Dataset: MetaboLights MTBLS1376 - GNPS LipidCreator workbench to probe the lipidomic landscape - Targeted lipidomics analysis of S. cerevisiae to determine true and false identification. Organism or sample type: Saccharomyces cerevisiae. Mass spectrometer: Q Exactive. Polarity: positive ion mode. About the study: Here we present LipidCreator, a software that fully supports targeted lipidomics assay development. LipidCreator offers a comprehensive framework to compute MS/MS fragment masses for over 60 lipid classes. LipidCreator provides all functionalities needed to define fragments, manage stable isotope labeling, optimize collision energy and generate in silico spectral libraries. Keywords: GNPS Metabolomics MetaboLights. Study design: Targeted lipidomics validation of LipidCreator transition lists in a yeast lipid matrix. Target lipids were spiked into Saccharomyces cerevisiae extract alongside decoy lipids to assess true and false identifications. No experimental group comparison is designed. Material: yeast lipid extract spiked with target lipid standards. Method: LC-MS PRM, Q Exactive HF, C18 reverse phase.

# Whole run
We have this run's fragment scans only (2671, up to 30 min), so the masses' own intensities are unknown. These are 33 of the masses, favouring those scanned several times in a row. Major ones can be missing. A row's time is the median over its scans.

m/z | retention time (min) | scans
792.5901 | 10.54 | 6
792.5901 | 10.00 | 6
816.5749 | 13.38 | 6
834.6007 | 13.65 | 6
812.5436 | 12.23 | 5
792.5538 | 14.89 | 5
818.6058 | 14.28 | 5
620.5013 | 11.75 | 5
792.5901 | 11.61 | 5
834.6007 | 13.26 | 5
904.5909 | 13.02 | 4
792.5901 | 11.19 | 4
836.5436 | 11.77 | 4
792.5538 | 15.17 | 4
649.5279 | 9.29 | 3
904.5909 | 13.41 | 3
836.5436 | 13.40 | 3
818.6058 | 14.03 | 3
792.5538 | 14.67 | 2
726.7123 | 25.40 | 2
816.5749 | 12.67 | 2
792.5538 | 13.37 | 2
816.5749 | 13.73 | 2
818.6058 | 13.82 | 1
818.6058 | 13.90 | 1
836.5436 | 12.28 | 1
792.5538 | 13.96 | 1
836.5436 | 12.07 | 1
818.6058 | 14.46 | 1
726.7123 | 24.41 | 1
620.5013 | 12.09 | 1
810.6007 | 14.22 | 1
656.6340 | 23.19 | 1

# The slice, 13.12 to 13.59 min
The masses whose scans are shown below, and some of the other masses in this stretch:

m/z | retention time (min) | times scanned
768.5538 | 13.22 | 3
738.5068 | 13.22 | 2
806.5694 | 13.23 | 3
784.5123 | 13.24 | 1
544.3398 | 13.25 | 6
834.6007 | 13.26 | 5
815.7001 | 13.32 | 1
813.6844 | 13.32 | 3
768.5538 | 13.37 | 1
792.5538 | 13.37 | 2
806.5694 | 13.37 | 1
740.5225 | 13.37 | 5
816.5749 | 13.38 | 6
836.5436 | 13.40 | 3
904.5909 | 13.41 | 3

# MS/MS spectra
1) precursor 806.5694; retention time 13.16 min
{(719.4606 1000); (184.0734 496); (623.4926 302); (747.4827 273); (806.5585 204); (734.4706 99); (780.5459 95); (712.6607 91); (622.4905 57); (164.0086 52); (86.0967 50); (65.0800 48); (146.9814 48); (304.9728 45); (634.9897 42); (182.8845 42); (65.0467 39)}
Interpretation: Best ion formula, uncertain: C46H81NO8P+.

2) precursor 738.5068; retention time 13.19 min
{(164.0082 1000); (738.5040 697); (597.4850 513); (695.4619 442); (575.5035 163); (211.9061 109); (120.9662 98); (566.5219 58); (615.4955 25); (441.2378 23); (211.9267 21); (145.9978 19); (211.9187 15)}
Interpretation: Ion C39H74NNaO8P+, likely [M+Na]+ of C39H74NO8P; structure open. Confidence 0.93. Class: Glycerophospholipids.
Assigned peaks:
  164.0082 = C2H8NNaO4P+
  575.5035 = C37H67O4+ loss of C2H7NNaO4P
  597.4850 = C37H66NaO4+ loss of C2H8NO4P
  695.4619 = C37H69NaO8P+ loss of C2H5N
  738.5040 = C39H74NNaO8P+ precursor

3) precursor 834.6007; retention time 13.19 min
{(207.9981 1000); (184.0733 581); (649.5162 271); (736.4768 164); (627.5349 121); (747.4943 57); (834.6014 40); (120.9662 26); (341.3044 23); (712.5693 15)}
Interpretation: Level 3: PC 40:6 | C48H84NO8P | [M+H]+.
Assigned peaks:
  184.0733 = C5H15NO4P+
  627.5349 = C41H71O4+
  649.5162 = C36H74O7P+ loss of C12H11NO
  834.6014 = C48H85NO8P+ precursor

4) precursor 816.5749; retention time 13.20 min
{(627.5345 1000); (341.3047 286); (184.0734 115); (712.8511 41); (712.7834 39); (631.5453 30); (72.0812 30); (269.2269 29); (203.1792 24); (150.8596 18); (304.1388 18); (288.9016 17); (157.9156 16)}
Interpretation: PG 38:4, C44H79O10P, [M+NH4]+; phosphatidylglycerol (or its isomer BMP) by its class-specific fragments.
Assigned peaks:
  341.3047 = C21H41O3+
  627.5345 = C41H71O4+

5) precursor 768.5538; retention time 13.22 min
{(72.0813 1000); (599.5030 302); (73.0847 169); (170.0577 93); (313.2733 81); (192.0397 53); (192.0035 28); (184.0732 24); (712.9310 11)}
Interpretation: Tentatively CCCCCC=CCC=CCC=CCC=CCCCC(=O)OC(COC(=O)CCCCCCCCCCCCCCC)COP(=O)(O)OCCN(C)C or a related isomer (C43H78NO8P, [M+H]+). Confidence 0.53.
Structure candidates for C43H78NO8P [M+H]+, most likely first:
  CCCCCC=CCC=CCC=CCC=CCCCC(=O)OC(COC(=O)CCCCCCCCCCCCCCC)COP(=O)(O)OCCN(C)C (0.21)
  CCCCCC=CCC=CCC=CCC=CCCCC(=O)OCC(COP(=O)(O)OCCN(C)C)OC(=O)CCCCCCCCCCCCCCC (0.19)
  CCCCCC=CCC=CCCCCCCCC(=O)OCC(COP(=O)(O)OCCN(C)C)OC(=O)CCCCCCCC=CCC=CCCCCC (0.11)
  not listed (0.49)
Assigned peaks:
  72.0813 = C4H10N+
  170.0577 = C4H13NO4P+
  313.2733 = C19H37O3+
  599.5030 = C39H67O4+ loss of C4H12NO4P

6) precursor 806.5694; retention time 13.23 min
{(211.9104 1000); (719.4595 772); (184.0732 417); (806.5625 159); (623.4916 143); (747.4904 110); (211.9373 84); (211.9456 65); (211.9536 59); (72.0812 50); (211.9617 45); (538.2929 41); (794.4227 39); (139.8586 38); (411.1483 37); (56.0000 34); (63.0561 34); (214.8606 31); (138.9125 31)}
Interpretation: Best ion formula, uncertain: C46H81NO8P+.

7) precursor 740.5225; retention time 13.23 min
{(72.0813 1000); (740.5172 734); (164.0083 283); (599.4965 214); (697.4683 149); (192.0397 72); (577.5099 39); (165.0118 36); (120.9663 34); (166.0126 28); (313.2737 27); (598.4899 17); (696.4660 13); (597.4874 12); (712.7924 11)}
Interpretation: Tentatively the lipid PE 34:1 (C39H76NO8P, [M+Na]+). Confidence 0.64.
Assigned peaks:
  72.0813 = C4H10N+
  164.0083 = C2H8NNaO4P+
  192.0397 = C4H12NNaO4P+
  740.5172 = C39H76NNaO8P+ precursor

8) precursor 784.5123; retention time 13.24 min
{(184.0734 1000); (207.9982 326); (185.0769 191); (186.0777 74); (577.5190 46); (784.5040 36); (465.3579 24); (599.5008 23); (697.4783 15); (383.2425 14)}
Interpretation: Tentatively the lipid PS 36:4 (C42H74NO10P, [M+H]+). Confidence 0.59.
Assigned peaks:
  184.0734 = C5H15NO4P+
  577.5190 = C37H69O4+
  784.5040 = C42H75NO10P+ precursor

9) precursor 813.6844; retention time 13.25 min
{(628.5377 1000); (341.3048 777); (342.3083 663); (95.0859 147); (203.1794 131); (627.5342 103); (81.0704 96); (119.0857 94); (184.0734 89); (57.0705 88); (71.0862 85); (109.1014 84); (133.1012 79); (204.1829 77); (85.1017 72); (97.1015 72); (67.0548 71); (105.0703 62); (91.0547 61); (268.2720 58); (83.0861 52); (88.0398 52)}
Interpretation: By mass alone: 133.1012 C10H13+, 119.0857 C9H11+, 109.1014 C8H13+, 105.0703 C8H9+, 97.1015 C7H13+, 95.0859 C7H11+, 91.0547 C7H7+, 88.0398 C3H6NO2+, 85.1017 C6H13+, 83.0861 C6H11+, 81.0704 C6H9+. No formula scored well. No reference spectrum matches.

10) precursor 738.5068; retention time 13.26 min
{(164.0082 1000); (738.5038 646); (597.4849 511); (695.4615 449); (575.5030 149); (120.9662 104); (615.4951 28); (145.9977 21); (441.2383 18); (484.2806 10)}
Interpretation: Ion C39H74NNaO8P+, likely [M+Na]+ of C39H74NO8P; structure open. Confidence 0.94. Class: Glycerophospholipids.
Assigned peaks:
  164.0082 = C2H8NNaO4P+
  597.4849 = C37H66NaO4+ loss of C2H8NO4P
  695.4615 = C37H69NaO8P+ loss of C2H5N
  738.5038 = C39H74NNaO8P+ precursor

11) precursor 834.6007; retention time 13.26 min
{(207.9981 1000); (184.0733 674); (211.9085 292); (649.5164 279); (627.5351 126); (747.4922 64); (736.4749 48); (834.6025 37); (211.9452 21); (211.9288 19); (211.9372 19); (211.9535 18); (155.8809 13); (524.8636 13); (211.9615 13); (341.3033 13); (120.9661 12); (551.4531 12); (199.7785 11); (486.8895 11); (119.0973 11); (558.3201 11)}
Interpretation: [M+H]+ of PC 40:6, C48H84NO8P (rule-based lipid annotation).
Assigned peaks:
  184.0733 = C5H15NO4P+
  627.5351 = C41H71O4+
  649.5164 = C36H74O7P+ loss of C12H11NO
  834.6025 = C48H85NO8P+ precursor

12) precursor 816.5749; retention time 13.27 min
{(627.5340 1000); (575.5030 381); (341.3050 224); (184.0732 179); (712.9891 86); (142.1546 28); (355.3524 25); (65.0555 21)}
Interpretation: Level 3: PG 38:4 | C44H79O10P | [M+NH4]+.
Assigned peaks:
  341.3050 = C21H41O3+
  575.5030 = C37H67O4+
  627.5340 = C41H71O4+

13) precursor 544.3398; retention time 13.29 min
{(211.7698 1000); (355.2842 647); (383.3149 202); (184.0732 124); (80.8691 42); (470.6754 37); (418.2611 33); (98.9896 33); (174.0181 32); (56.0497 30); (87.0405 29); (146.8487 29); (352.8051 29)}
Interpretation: Best ion formula, uncertain: C28H51NO7P+.

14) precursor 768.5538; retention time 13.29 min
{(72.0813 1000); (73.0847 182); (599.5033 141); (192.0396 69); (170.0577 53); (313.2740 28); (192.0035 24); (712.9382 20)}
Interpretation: Tentatively CCCCCC=CCC=CCC=CCC=CCCCC(=O)OC(COC(=O)CCCCCCCCCCCCCCC)COP(=O)(O)OCCN(C)C or a related isomer (C43H78NO8P, [M+H]+). Confidence 0.53.
Structure candidates for C43H78NO8P [M+H]+, most likely first:
  CCCCCC=CCC=CCC=CCC=CCCCC(=O)OC(COC(=O)CCCCCCCCCCCCCCC)COP(=O)(O)OCCN(C)C (0.21)
  CCCCCC=CCC=CCC=CCC=CCCCC(=O)OCC(COP(=O)(O)OCCN(C)C)OC(=O)CCCCCCCCCCCCCCC (0.19)
  CCCCCC=CCC=CCCCCCCCC(=O)OCC(COP(=O)(O)OCCN(C)C)OC(=O)CCCCCCCC=CCC=CCCCCC (0.11)
  not listed (0.49)
Assigned peaks:
  72.0813 = C4H10N+
  170.0577 = C4H13NO4P+
  599.5033 = C39H67O4+ loss of C4H12NO4P

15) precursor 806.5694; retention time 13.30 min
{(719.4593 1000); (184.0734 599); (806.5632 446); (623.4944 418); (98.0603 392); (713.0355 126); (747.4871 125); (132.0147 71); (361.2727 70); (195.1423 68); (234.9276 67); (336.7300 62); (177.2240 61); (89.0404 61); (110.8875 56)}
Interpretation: [M+H]+ of PC 38:6, C46H80NO8P (rule-based lipid annotation). Only the total of carbons and double bonds is known.
Assigned peaks:
  98.0603 = C5H8NO+
  184.0734 = C5H15NO4P+
  806.5632 = C46H81NO8P+ precursor

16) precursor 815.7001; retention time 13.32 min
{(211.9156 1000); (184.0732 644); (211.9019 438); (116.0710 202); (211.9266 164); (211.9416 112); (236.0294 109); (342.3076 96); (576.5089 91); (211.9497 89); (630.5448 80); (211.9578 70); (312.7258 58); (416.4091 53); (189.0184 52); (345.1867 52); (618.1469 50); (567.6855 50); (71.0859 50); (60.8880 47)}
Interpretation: Lipid: SM 42:1;O2 (C47H95N2O6P, [M+H]+). Only the total of carbons and double bonds is known.
Assigned peaks:
  71.0859 = C5H11+
  116.0710 = C5H10NO2+
  184.0732 = C5H15NO4P+
  416.4091 = C25H54NO3+

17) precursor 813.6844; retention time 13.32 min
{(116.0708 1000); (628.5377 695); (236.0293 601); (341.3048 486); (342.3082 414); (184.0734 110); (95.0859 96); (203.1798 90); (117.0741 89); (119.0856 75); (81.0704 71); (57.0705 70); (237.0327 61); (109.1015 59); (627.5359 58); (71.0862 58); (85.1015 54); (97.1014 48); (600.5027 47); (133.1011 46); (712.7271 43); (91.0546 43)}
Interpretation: By mass alone: 119.0856 C9H11+, 116.0708 C5H10NO2+, 109.1015 C8H13+, 95.0859 C7H11+, 85.1015 C6H13+, 81.0704 C6H9+. No formula scored well. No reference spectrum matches.

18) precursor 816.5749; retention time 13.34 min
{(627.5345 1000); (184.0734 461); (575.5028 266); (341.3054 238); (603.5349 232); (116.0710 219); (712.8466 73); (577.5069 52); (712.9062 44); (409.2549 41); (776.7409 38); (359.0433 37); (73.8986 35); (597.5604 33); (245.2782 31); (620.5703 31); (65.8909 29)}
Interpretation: The ion is C44H83NO10P+. Confidence 0.96. Class: Glycerophospholipids.
Assigned peaks:
  116.0710 = C5H10NO2+
  184.0734 = C5H15NO4P+
  341.3054 = C21H41O3+
  575.5028 = C37H67O4+
  603.5349 = C39H71O4+
  627.5345 = C41H71O4+

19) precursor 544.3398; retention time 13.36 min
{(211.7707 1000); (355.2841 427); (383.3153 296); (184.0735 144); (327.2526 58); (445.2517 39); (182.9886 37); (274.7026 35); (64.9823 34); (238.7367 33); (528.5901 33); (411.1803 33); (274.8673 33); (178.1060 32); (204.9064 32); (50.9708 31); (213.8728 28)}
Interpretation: Best ion formula, uncertain: C28H51NO7P+.

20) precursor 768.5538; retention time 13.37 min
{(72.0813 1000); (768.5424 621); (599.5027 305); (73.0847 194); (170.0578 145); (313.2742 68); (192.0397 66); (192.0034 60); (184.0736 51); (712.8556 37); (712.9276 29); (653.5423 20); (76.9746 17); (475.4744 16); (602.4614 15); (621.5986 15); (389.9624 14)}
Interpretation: Tentatively CCCCCC=CCC=CCC=CCC=CCCCC(=O)OC(COC(=O)CCCCCCCCCCCCCCC)COP(=O)(O)OCCN(C)C or a related isomer (C43H78NO8P, [M+H]+). Confidence 0.53. Class: Glycerophospholipids.
Structure candidates for C43H78NO8P [M+H]+, most likely first:
  CCCCCC=CCC=CCC=CCC=CCCCC(=O)OC(COC(=O)CCCCCCCCCCCCCCC)COP(=O)(O)OCCN(C)C (0.21)
  CCCCCC=CCC=CCC=CCC=CCCCC(=O)OCC(COP(=O)(O)OCCN(C)C)OC(=O)CCCCCCCCCCCCCCC (0.19)
  CCCCCC=CCC=CCCCCCCCC(=O)OCC(COP(=O)(O)OCCN(C)C)OC(=O)CCCCCCCC=CCC=CCCCCC (0.11)
  not listed (0.49)
Assigned peaks:
  72.0813 = C4H10N+
  170.0578 = C4H13NO4P+
  184.0736 = C5H15NO4P+
  313.2742 = C19H37O3+
  599.5027 = C39H67O4+ loss of C4H12NO4P

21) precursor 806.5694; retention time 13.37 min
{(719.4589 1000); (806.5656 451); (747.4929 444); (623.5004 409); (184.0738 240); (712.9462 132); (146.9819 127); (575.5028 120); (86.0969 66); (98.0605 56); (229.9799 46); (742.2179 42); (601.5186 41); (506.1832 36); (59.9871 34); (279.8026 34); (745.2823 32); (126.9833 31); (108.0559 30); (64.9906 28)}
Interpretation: Best ion formula, uncertain: C46H81NO8P+.

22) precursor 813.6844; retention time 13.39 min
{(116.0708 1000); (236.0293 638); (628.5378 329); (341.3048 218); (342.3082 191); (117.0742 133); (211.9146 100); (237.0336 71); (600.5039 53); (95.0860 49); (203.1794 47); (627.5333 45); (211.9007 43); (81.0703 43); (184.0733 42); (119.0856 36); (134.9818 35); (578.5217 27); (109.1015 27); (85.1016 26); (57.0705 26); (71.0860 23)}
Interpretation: Best ion formula, uncertain: C47H94N2O6P+. This spectrum alone may not be enough to confirm it.

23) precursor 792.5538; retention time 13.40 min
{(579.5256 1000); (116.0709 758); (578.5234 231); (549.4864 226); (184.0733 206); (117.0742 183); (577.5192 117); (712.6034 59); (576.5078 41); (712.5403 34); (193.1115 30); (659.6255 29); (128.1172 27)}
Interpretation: Best ion formula, uncertain: C45H79NO8P+.
Assigned peaks:
  116.0709 = C5H10NO2+
  184.0733 = C5H15NO4P+
  577.5192 = C37H69O4+

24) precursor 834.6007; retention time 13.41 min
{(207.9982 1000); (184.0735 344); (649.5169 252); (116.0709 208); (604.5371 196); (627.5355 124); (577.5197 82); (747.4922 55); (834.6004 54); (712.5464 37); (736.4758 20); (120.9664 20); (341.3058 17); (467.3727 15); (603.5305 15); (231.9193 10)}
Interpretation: Best ion formula, uncertain: C48H85NO8P+.

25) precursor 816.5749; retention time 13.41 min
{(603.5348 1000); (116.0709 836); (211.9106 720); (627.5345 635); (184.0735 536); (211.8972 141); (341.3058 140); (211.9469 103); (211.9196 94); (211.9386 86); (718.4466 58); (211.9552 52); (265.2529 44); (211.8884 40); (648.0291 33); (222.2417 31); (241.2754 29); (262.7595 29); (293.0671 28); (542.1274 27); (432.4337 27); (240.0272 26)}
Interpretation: The ion is C44H83NO10P+. Confidence 0.91. Class: Glycerophospholipids.
Assigned peaks:
  116.0709 = C5H10NO2+
  184.0735 = C5H15NO4P+
  265.2529 = C18H33O+
  341.3058 = C21H41O3+
  603.5348 = C39H71O4+
  627.5345 = C41H71O4+

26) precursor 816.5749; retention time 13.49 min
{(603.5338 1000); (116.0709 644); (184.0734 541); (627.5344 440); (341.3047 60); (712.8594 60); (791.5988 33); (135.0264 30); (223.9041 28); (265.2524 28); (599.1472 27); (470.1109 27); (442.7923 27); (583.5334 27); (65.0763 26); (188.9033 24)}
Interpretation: The ion is C44H83NO10P+. Confidence 0.91.
Assigned peaks:
  116.0709 = C5H10NO2+
  184.0734 = C5H15NO4P+
  341.3047 = C21H41O3+
  603.5338 = C39H71O4+
  627.5344 = C41H71O4+

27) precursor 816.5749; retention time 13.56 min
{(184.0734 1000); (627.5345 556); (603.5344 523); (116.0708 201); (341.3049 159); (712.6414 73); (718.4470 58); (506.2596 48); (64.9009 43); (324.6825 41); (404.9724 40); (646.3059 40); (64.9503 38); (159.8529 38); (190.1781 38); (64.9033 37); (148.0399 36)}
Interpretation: The ion is C44H83NO10P+. Confidence 0.91.
Assigned peaks:
  116.0708 = C5H10NO2+
  184.0734 = C5H15NO4P+
  341.3049 = C21H41O3+
  603.5344 = C39H71O4+
  627.5345 = C41H71O4+

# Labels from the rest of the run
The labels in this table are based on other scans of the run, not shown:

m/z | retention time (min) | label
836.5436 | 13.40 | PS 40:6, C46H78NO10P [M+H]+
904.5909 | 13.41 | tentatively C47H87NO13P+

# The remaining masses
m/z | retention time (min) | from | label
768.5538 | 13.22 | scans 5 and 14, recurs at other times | tentatively CCCCCC=CCC=CCC=CCC=CCCCC(=O)OC(COC(=O)CCCCCCCCCCCCCCC)COP(=O)(O)OCCN(C)C or an isomer, C43H78NO8P [M+H]+ (perhaps background, or a peak's tail)
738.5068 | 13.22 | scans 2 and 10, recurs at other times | probably C39H74NO8P [M+Na]+ (perhaps background, or a peak's tail)
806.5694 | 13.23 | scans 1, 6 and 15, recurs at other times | PC 38:6, C46H80NO8P [M+H]+ (perhaps background, or a peak's tail)
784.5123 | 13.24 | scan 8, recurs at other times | tentatively PS 36:4, C42H74NO10P [M+H]+ (perhaps background, or a peak's tail)
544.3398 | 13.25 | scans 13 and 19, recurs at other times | tentatively C28H51NO7P+ (perhaps background, or a peak's tail)
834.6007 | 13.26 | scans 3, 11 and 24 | PC 40:6, C48H84NO8P [M+H]+
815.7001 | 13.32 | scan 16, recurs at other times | SM 42:1;O2, C47H95N2O6P [M+H]+ (perhaps background, or a peak's tail)
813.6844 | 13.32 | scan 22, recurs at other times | tentatively C47H94N2O6P+ (perhaps background, or a peak's tail)
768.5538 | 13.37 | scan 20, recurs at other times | tentatively CCCCCC=CCC=CCC=CCC=CCCCC(=O)OC(COC(=O)CCCCCCCCCCCCCCC)COP(=O)(O)OCCN(C)C or an isomer, C43H78NO8P [M+H]+ (perhaps background, or a peak's tail)
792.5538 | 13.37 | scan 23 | tentatively C45H79NO8P+
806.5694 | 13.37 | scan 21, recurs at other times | tentatively C46H81NO8P+ (perhaps background, or a peak's tail)
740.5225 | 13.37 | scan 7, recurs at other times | tentatively PE 34:1, C39H76NO8P [M+Na]+ (perhaps background, or a peak's tail)
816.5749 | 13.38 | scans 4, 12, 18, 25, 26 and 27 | PG 38:4 or its isomer BMP, C44H79O10P [M+NH4]+